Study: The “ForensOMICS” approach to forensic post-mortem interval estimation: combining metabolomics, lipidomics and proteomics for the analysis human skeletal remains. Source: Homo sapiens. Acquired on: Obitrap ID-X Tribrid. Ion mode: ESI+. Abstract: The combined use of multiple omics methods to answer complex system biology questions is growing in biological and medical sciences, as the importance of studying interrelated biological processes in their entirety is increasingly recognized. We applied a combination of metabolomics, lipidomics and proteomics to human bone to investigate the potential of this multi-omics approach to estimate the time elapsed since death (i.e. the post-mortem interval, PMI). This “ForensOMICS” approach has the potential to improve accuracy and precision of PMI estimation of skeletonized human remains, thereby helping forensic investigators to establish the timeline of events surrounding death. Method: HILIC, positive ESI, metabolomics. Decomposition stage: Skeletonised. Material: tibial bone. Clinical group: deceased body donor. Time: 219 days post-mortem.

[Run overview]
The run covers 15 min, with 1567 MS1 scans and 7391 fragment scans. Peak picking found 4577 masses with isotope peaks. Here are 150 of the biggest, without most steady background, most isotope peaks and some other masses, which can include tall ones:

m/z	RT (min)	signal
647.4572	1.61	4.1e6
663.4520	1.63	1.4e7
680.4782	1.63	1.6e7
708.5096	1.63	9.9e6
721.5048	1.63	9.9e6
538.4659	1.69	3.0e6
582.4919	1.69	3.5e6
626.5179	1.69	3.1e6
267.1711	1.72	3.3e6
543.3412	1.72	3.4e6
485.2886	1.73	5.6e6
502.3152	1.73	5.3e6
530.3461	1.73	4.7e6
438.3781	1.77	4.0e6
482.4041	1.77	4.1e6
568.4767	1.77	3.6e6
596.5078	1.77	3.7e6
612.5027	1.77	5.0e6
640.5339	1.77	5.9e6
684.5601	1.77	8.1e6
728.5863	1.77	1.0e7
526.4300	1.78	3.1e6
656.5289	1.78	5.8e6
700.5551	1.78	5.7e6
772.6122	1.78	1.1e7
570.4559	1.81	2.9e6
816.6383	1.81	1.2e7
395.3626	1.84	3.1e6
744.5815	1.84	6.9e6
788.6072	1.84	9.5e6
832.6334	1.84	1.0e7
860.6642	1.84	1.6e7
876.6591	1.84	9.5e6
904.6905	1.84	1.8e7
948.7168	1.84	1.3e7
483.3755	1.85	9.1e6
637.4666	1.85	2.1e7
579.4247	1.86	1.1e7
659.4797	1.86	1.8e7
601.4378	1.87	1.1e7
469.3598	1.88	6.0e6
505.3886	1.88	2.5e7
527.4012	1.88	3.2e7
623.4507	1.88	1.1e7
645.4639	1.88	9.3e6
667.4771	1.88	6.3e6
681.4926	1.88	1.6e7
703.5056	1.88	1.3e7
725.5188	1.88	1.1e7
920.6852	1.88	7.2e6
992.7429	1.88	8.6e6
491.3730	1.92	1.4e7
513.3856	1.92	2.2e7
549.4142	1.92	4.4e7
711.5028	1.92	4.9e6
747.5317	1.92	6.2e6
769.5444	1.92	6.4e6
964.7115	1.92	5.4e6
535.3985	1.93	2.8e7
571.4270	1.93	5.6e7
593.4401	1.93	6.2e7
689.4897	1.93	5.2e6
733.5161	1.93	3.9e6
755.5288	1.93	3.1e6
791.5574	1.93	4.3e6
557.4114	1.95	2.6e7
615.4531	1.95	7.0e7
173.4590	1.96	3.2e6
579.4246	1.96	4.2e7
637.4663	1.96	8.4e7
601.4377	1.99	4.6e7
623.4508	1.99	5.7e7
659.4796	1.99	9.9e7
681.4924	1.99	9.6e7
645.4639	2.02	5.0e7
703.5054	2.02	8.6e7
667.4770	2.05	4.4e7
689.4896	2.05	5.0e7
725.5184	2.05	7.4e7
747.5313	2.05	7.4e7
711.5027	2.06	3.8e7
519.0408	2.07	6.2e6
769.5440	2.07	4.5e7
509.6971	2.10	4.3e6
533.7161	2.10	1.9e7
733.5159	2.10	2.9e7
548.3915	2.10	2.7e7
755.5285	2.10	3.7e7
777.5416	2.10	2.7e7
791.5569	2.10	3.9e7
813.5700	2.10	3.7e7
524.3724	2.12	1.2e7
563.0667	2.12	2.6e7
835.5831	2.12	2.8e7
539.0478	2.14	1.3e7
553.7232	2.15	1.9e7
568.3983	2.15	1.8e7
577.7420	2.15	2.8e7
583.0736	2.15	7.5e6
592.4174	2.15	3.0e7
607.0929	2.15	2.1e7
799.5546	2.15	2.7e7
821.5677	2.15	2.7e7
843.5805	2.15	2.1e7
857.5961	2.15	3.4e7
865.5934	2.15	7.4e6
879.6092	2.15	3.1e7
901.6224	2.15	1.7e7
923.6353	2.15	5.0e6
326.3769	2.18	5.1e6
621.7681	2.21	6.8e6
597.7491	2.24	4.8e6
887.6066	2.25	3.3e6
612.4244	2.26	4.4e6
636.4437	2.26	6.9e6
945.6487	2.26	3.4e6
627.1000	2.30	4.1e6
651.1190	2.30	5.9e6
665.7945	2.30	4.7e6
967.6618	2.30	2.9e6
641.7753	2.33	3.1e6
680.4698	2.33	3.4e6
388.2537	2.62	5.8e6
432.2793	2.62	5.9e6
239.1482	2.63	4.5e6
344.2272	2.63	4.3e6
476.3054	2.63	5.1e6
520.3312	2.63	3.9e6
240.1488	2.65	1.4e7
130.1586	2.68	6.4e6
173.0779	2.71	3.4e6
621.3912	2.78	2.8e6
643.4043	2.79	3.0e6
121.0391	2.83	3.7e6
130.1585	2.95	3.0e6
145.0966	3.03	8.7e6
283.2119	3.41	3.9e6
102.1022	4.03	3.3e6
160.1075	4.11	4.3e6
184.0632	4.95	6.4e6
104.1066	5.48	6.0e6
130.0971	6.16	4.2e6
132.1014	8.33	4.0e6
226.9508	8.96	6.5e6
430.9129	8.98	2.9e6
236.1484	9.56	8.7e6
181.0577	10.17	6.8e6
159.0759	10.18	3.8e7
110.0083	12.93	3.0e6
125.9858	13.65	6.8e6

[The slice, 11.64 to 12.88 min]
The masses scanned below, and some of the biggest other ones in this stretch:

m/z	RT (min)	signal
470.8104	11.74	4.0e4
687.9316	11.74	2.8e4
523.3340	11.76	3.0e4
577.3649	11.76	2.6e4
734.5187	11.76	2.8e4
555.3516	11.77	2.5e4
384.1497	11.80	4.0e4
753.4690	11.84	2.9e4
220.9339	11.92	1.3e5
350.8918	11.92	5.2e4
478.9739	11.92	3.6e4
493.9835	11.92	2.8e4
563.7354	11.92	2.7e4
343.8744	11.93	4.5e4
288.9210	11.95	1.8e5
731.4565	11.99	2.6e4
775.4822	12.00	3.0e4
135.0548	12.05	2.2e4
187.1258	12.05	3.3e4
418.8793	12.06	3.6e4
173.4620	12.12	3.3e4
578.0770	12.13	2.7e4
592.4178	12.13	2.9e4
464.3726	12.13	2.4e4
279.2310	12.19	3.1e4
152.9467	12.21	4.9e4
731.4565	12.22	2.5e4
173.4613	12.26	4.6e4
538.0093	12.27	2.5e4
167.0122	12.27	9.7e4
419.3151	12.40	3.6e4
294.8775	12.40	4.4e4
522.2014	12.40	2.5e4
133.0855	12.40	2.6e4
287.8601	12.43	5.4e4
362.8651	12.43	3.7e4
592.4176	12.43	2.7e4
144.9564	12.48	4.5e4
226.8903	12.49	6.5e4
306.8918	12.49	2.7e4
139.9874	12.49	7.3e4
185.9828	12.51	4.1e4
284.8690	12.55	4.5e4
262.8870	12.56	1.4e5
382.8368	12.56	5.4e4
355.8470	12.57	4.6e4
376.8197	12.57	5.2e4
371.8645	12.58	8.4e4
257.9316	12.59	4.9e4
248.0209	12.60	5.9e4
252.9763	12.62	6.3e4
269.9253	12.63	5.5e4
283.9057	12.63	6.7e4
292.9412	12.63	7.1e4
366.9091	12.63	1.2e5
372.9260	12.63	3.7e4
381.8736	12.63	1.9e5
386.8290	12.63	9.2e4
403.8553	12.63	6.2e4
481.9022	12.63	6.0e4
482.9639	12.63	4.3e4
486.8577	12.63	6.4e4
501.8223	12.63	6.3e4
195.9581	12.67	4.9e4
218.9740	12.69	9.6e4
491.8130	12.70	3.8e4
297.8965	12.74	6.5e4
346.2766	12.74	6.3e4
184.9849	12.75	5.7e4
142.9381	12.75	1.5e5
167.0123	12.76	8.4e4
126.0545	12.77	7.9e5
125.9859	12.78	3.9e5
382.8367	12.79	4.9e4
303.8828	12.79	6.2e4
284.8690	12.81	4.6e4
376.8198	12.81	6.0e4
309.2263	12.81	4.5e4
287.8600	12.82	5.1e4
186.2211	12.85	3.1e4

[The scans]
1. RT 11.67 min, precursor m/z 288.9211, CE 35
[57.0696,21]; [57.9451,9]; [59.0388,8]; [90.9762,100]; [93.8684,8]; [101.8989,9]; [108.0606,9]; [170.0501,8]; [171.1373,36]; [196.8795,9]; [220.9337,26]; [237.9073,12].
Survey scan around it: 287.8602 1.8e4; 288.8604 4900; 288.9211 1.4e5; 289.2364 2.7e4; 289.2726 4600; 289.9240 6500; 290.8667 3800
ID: No annotation.

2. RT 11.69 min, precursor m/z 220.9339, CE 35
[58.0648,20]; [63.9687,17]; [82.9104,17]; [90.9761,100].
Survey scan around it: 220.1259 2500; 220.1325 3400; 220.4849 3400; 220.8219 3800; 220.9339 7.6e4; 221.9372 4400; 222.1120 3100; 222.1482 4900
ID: Likely inorganic or metal-containing ion.

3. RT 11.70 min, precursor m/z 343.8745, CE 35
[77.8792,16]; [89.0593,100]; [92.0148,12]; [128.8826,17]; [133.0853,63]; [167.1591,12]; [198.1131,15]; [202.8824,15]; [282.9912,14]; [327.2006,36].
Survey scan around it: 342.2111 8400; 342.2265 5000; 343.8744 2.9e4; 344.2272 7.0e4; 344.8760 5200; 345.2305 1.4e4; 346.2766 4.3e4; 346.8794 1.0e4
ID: No annotation. The spectrum may be mixed.

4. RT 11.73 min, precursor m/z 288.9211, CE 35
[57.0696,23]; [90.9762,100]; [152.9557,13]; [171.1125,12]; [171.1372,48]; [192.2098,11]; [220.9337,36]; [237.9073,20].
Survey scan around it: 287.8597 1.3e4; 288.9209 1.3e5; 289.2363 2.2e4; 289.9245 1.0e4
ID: No confident match or formula.

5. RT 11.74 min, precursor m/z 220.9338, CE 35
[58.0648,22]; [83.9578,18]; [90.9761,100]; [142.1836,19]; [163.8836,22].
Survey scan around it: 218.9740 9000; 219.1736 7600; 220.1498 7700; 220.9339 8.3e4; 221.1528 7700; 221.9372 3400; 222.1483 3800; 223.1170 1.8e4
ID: Likely inorganic or metal-containing ion.

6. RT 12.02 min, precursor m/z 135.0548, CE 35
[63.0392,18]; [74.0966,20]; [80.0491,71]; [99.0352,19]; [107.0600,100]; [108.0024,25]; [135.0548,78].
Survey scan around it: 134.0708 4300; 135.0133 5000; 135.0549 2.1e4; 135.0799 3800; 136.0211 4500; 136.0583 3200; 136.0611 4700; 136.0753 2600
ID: Neutral losses: CO to 107.0600.

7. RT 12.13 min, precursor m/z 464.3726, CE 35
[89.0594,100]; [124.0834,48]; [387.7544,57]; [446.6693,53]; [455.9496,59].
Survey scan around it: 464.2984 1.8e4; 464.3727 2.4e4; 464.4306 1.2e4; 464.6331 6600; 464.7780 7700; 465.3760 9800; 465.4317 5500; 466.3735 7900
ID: Tentative composition C28H50NO4+. Much of the strong signal is not assigned to this ion. The spectrum may be mixed.

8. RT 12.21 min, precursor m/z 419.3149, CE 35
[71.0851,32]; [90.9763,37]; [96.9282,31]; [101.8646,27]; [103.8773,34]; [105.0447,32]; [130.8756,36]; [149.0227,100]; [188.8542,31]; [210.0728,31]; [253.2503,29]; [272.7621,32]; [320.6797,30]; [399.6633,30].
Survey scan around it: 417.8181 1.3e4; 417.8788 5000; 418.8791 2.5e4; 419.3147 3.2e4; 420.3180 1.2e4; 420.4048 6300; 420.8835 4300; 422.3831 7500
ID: Ion formula C26H43O4+; adduct and structure open. This scan alone may not settle the call. Much of the strong signal is not assigned to this ion.

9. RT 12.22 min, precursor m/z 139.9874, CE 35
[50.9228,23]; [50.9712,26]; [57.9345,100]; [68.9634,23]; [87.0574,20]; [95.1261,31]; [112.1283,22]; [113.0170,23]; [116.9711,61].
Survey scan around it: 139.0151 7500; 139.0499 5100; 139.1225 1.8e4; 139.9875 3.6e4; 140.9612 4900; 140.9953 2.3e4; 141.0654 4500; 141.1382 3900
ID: Likely inorganic or metal-containing ion.

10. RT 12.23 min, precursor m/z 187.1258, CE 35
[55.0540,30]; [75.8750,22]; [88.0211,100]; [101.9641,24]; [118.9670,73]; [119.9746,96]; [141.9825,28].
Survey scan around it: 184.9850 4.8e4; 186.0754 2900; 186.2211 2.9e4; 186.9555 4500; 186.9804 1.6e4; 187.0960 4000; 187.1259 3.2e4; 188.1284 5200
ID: Ion formula C9H19N2S+; adduct and structure open. This scan alone may not settle the call. Much of the strong signal is not assigned to this ion.

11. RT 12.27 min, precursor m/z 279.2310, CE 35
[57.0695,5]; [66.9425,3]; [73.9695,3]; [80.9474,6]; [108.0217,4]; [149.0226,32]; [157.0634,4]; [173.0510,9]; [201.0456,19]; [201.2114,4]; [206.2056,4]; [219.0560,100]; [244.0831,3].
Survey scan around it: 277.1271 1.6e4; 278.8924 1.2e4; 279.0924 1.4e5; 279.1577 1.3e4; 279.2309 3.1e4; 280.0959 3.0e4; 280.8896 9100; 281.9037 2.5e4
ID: Tentative composition C18H31O2+. Another ion of the same compound would help confirm this. Much of the strong signal is not assigned to this ion. The spectrum may be mixed.

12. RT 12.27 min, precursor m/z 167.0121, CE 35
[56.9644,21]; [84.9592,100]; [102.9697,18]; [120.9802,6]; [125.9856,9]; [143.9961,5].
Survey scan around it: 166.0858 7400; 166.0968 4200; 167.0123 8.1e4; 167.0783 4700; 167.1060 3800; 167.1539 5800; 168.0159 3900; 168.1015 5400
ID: Likely calcium adduct ion: CaC5H7N2O2+.

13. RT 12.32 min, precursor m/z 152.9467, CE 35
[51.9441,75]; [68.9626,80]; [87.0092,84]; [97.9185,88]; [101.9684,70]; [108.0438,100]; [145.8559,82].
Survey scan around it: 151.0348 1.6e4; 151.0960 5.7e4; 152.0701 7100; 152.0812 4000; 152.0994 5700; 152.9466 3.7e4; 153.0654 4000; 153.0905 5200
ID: Likely inorganic or metal-containing ion.

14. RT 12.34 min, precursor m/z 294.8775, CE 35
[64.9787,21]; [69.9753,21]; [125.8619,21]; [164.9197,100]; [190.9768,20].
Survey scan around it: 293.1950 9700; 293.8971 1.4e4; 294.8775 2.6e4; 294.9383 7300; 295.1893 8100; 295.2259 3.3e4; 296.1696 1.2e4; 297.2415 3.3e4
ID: Likely inorganic or metal-containing ion. The spectrum may be mixed.

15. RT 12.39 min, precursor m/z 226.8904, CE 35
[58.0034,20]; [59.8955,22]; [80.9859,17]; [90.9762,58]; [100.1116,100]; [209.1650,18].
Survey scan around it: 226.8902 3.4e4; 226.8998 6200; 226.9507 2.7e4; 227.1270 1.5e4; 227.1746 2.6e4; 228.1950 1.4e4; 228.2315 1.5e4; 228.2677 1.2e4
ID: Likely inorganic or metal-containing ion. This scan alone may not settle the call. The spectrum may be mixed.

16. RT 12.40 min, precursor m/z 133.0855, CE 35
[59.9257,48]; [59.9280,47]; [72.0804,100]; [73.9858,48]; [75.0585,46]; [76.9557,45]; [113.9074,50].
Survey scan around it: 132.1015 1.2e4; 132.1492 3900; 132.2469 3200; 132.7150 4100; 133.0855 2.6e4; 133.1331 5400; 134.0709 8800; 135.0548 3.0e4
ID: C6H13O3+; most likely C6H12O3 as [M+H]+. No structure assigned. Much of the strong signal is not assigned to this ion.

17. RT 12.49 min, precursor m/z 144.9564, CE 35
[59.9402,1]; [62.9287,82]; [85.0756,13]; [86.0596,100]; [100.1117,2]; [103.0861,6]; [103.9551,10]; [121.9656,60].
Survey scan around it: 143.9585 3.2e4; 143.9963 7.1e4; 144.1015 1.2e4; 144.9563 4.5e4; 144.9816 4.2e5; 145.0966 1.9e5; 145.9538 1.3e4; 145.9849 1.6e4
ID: No annotation. The spectrum may be mixed.

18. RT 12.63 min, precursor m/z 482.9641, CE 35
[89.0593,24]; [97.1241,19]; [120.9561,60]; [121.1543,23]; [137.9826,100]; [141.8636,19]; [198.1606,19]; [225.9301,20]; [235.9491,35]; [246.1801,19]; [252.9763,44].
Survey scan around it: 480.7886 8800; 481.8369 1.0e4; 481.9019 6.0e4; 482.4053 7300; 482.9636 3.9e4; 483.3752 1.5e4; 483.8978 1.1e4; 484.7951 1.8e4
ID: Likely inorganic or metal-containing ion.

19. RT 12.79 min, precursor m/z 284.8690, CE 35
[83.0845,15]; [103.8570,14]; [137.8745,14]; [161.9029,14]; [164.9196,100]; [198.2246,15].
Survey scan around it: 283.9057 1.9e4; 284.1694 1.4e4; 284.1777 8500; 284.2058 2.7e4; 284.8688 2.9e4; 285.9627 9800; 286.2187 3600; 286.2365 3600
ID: Likely inorganic or metal-containing ion.

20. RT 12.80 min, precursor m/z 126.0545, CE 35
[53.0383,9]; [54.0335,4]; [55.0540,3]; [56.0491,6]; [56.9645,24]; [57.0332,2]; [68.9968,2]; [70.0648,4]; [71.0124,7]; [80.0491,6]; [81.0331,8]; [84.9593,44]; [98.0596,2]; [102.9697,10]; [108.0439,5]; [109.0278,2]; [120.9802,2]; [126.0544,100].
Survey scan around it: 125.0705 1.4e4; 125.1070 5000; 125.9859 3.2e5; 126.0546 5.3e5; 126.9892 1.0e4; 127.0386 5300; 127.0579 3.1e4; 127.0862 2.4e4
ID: C6H8NO2+; most likely C6H7NO2 as [M+H]+. No structure assigned.

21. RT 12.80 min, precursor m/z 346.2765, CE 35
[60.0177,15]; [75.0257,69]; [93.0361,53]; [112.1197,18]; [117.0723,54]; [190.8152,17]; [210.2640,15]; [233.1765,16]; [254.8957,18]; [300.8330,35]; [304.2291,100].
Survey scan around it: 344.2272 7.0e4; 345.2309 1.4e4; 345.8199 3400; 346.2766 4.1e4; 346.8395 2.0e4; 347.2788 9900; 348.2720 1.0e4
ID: Ranked ion formulas (unconfirmed): C19H40NO2S+ 0.14. Neutral losses: C3H6 to 304.2291.

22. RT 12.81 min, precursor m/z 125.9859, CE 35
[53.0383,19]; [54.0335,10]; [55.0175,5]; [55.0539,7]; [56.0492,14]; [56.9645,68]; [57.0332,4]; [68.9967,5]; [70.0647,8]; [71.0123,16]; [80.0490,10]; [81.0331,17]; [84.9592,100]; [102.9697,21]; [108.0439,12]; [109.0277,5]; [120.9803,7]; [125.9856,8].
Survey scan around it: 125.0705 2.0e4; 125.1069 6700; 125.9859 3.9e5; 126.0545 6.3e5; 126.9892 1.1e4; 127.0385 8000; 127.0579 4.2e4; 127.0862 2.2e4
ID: Likely calcium adduct ion: CaC3H4NO2+. The spectrum may be mixed.

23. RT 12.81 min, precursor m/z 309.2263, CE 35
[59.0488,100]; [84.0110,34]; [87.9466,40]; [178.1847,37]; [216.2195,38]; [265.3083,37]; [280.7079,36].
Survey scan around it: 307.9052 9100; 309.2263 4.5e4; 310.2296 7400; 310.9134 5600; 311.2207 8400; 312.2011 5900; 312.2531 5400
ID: Tentatively PPG (5), CC(O)COC(C)COC(C)COC(C)COC(C)CO (C15H32O6, [M+H]+). Much of the strong signal is not assigned to this ion.

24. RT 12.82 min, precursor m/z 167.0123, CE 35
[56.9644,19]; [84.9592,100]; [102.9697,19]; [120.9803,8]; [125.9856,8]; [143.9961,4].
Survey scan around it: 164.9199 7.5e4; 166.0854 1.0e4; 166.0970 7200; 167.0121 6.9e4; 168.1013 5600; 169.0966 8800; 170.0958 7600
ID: Likely inorganic or metal-containing ion.

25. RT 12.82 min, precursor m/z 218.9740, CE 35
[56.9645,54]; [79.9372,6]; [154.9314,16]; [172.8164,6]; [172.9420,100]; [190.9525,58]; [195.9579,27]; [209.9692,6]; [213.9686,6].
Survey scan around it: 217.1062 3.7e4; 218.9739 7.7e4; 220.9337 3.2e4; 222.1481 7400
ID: Likely inorganic or metal-containing ion.

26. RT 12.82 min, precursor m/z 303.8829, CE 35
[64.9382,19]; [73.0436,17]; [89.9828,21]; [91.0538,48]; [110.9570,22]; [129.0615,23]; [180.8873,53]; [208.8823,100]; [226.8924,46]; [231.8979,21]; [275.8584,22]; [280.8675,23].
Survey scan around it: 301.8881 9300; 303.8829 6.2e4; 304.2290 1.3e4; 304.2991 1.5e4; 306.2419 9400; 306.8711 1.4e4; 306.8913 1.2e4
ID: Likely inorganic or metal-containing ion.

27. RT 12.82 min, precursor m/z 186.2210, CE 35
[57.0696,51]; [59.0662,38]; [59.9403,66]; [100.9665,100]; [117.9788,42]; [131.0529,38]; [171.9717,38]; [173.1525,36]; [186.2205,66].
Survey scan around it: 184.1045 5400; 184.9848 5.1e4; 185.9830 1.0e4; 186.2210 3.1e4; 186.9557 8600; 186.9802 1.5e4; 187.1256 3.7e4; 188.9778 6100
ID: Tentative composition C12H28N+. Much of the strong signal is not assigned to this ion.

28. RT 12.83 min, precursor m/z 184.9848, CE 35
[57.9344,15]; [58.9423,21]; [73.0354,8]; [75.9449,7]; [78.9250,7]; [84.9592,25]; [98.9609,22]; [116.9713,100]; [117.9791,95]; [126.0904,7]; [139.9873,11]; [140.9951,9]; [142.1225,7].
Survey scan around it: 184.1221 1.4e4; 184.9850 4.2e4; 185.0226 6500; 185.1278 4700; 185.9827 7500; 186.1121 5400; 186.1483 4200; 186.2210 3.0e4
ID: Likely inorganic or metal-containing ion.

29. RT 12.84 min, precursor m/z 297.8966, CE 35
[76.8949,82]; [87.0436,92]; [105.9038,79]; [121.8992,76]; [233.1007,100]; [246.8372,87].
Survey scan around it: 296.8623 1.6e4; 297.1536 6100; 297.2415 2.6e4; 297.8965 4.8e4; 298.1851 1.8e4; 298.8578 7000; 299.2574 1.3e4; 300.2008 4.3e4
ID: Likely inorganic or metal-containing ion.

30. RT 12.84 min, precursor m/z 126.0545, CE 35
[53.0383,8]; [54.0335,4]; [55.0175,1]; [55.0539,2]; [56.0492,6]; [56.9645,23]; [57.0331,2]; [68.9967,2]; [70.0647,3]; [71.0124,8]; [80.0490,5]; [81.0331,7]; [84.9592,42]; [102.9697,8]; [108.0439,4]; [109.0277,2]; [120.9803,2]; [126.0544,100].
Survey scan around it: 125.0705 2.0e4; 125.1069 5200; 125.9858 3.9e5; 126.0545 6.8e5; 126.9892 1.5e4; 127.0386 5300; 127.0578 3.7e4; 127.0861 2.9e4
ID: C6H8NO2+; most likely C6H7NO2 as [M+H]+. No structure assigned.

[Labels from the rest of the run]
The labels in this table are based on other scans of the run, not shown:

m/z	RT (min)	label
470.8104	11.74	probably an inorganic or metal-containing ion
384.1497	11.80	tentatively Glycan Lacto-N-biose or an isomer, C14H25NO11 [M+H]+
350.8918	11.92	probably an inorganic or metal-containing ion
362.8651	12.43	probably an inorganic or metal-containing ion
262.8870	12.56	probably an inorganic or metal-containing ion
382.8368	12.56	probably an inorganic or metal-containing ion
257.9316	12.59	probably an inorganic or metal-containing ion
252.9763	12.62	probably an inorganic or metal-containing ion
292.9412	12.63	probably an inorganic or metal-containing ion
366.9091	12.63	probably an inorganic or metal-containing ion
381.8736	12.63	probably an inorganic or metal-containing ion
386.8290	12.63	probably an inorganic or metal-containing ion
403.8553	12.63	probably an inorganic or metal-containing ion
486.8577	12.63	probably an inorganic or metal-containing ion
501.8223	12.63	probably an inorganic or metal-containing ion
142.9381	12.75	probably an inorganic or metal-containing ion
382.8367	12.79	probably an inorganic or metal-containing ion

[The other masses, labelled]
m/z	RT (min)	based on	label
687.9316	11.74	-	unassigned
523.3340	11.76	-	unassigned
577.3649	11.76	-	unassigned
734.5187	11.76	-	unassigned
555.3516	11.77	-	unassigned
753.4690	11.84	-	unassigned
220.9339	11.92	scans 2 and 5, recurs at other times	probably an inorganic or metal-containing ion (perhaps background, or a peak's tail)
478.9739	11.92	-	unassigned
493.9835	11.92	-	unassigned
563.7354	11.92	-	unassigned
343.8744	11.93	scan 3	unassigned
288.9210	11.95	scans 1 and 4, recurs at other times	unassigned (perhaps background, or a peak's tail)
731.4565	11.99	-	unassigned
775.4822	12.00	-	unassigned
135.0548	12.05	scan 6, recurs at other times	unassigned (perhaps background, or a peak's tail)
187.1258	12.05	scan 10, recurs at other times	probably C9H19N2S+ (the spectrum may be mixed) (perhaps background, or a peak's tail)
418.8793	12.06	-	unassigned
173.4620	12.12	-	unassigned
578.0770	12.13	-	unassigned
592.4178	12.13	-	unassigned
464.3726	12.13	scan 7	tentatively C28H50NO4+ (the spectrum may be mixed)
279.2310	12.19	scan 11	tentatively C18H31O2+ (the spectrum may be mixed)
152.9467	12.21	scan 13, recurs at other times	probably an inorganic or metal-containing ion (perhaps background, or a peak's tail)
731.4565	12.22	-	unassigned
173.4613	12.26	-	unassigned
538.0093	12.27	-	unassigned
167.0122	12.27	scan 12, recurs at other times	probably a calcium adduct ion (perhaps background, or a peak's tail)
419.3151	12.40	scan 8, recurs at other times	probably C26H43O4+ (the spectrum may be mixed) (perhaps background, or a peak's tail)
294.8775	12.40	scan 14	probably an inorganic or metal-containing ion
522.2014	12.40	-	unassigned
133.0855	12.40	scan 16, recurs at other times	probably C6H12O3 [M+H]+ (the spectrum may be mixed) (perhaps background, or a peak's tail)
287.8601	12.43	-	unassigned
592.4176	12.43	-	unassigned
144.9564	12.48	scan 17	unassigned
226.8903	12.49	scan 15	probably an inorganic or metal-containing ion
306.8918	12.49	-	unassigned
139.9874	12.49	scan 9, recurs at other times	probably an inorganic or metal-containing ion (perhaps background, or a peak's tail)
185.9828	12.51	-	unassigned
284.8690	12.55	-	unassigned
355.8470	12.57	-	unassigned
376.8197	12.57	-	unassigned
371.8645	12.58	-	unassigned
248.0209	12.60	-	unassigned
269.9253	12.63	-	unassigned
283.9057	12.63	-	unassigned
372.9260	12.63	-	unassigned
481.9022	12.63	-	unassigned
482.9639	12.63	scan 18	probably an inorganic or metal-containing ion
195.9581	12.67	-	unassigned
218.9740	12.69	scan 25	probably an inorganic or metal-containing ion
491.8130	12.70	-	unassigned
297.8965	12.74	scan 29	probably an inorganic or metal-containing ion
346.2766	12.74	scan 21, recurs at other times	unassigned (perhaps background, or a peak's tail)
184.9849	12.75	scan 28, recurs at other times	probably an inorganic or metal-containing ion (perhaps background, or a peak's tail)
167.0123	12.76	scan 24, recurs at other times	probably an inorganic or metal-containing ion (perhaps background, or a peak's tail)
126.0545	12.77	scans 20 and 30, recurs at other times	probably C6H7NO2 [M+H]+ (perhaps background, or a peak's tail)
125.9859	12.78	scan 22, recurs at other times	probably a calcium adduct ion (perhaps background, or a peak's tail)
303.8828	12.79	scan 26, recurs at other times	probably an inorganic or metal-containing ion (perhaps background, or a peak's tail)
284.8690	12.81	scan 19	probably an inorganic or metal-containing ion
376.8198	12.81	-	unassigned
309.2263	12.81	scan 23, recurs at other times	tentatively PPG (5), C15H32O6 [M+H]+ (the spectrum may be mixed), usually a lab contaminant (perhaps background, or a peak's tail)
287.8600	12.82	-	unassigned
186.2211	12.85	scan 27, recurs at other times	tentatively C12H28N+ (the spectrum may be mixed) (perhaps background, or a peak's tail)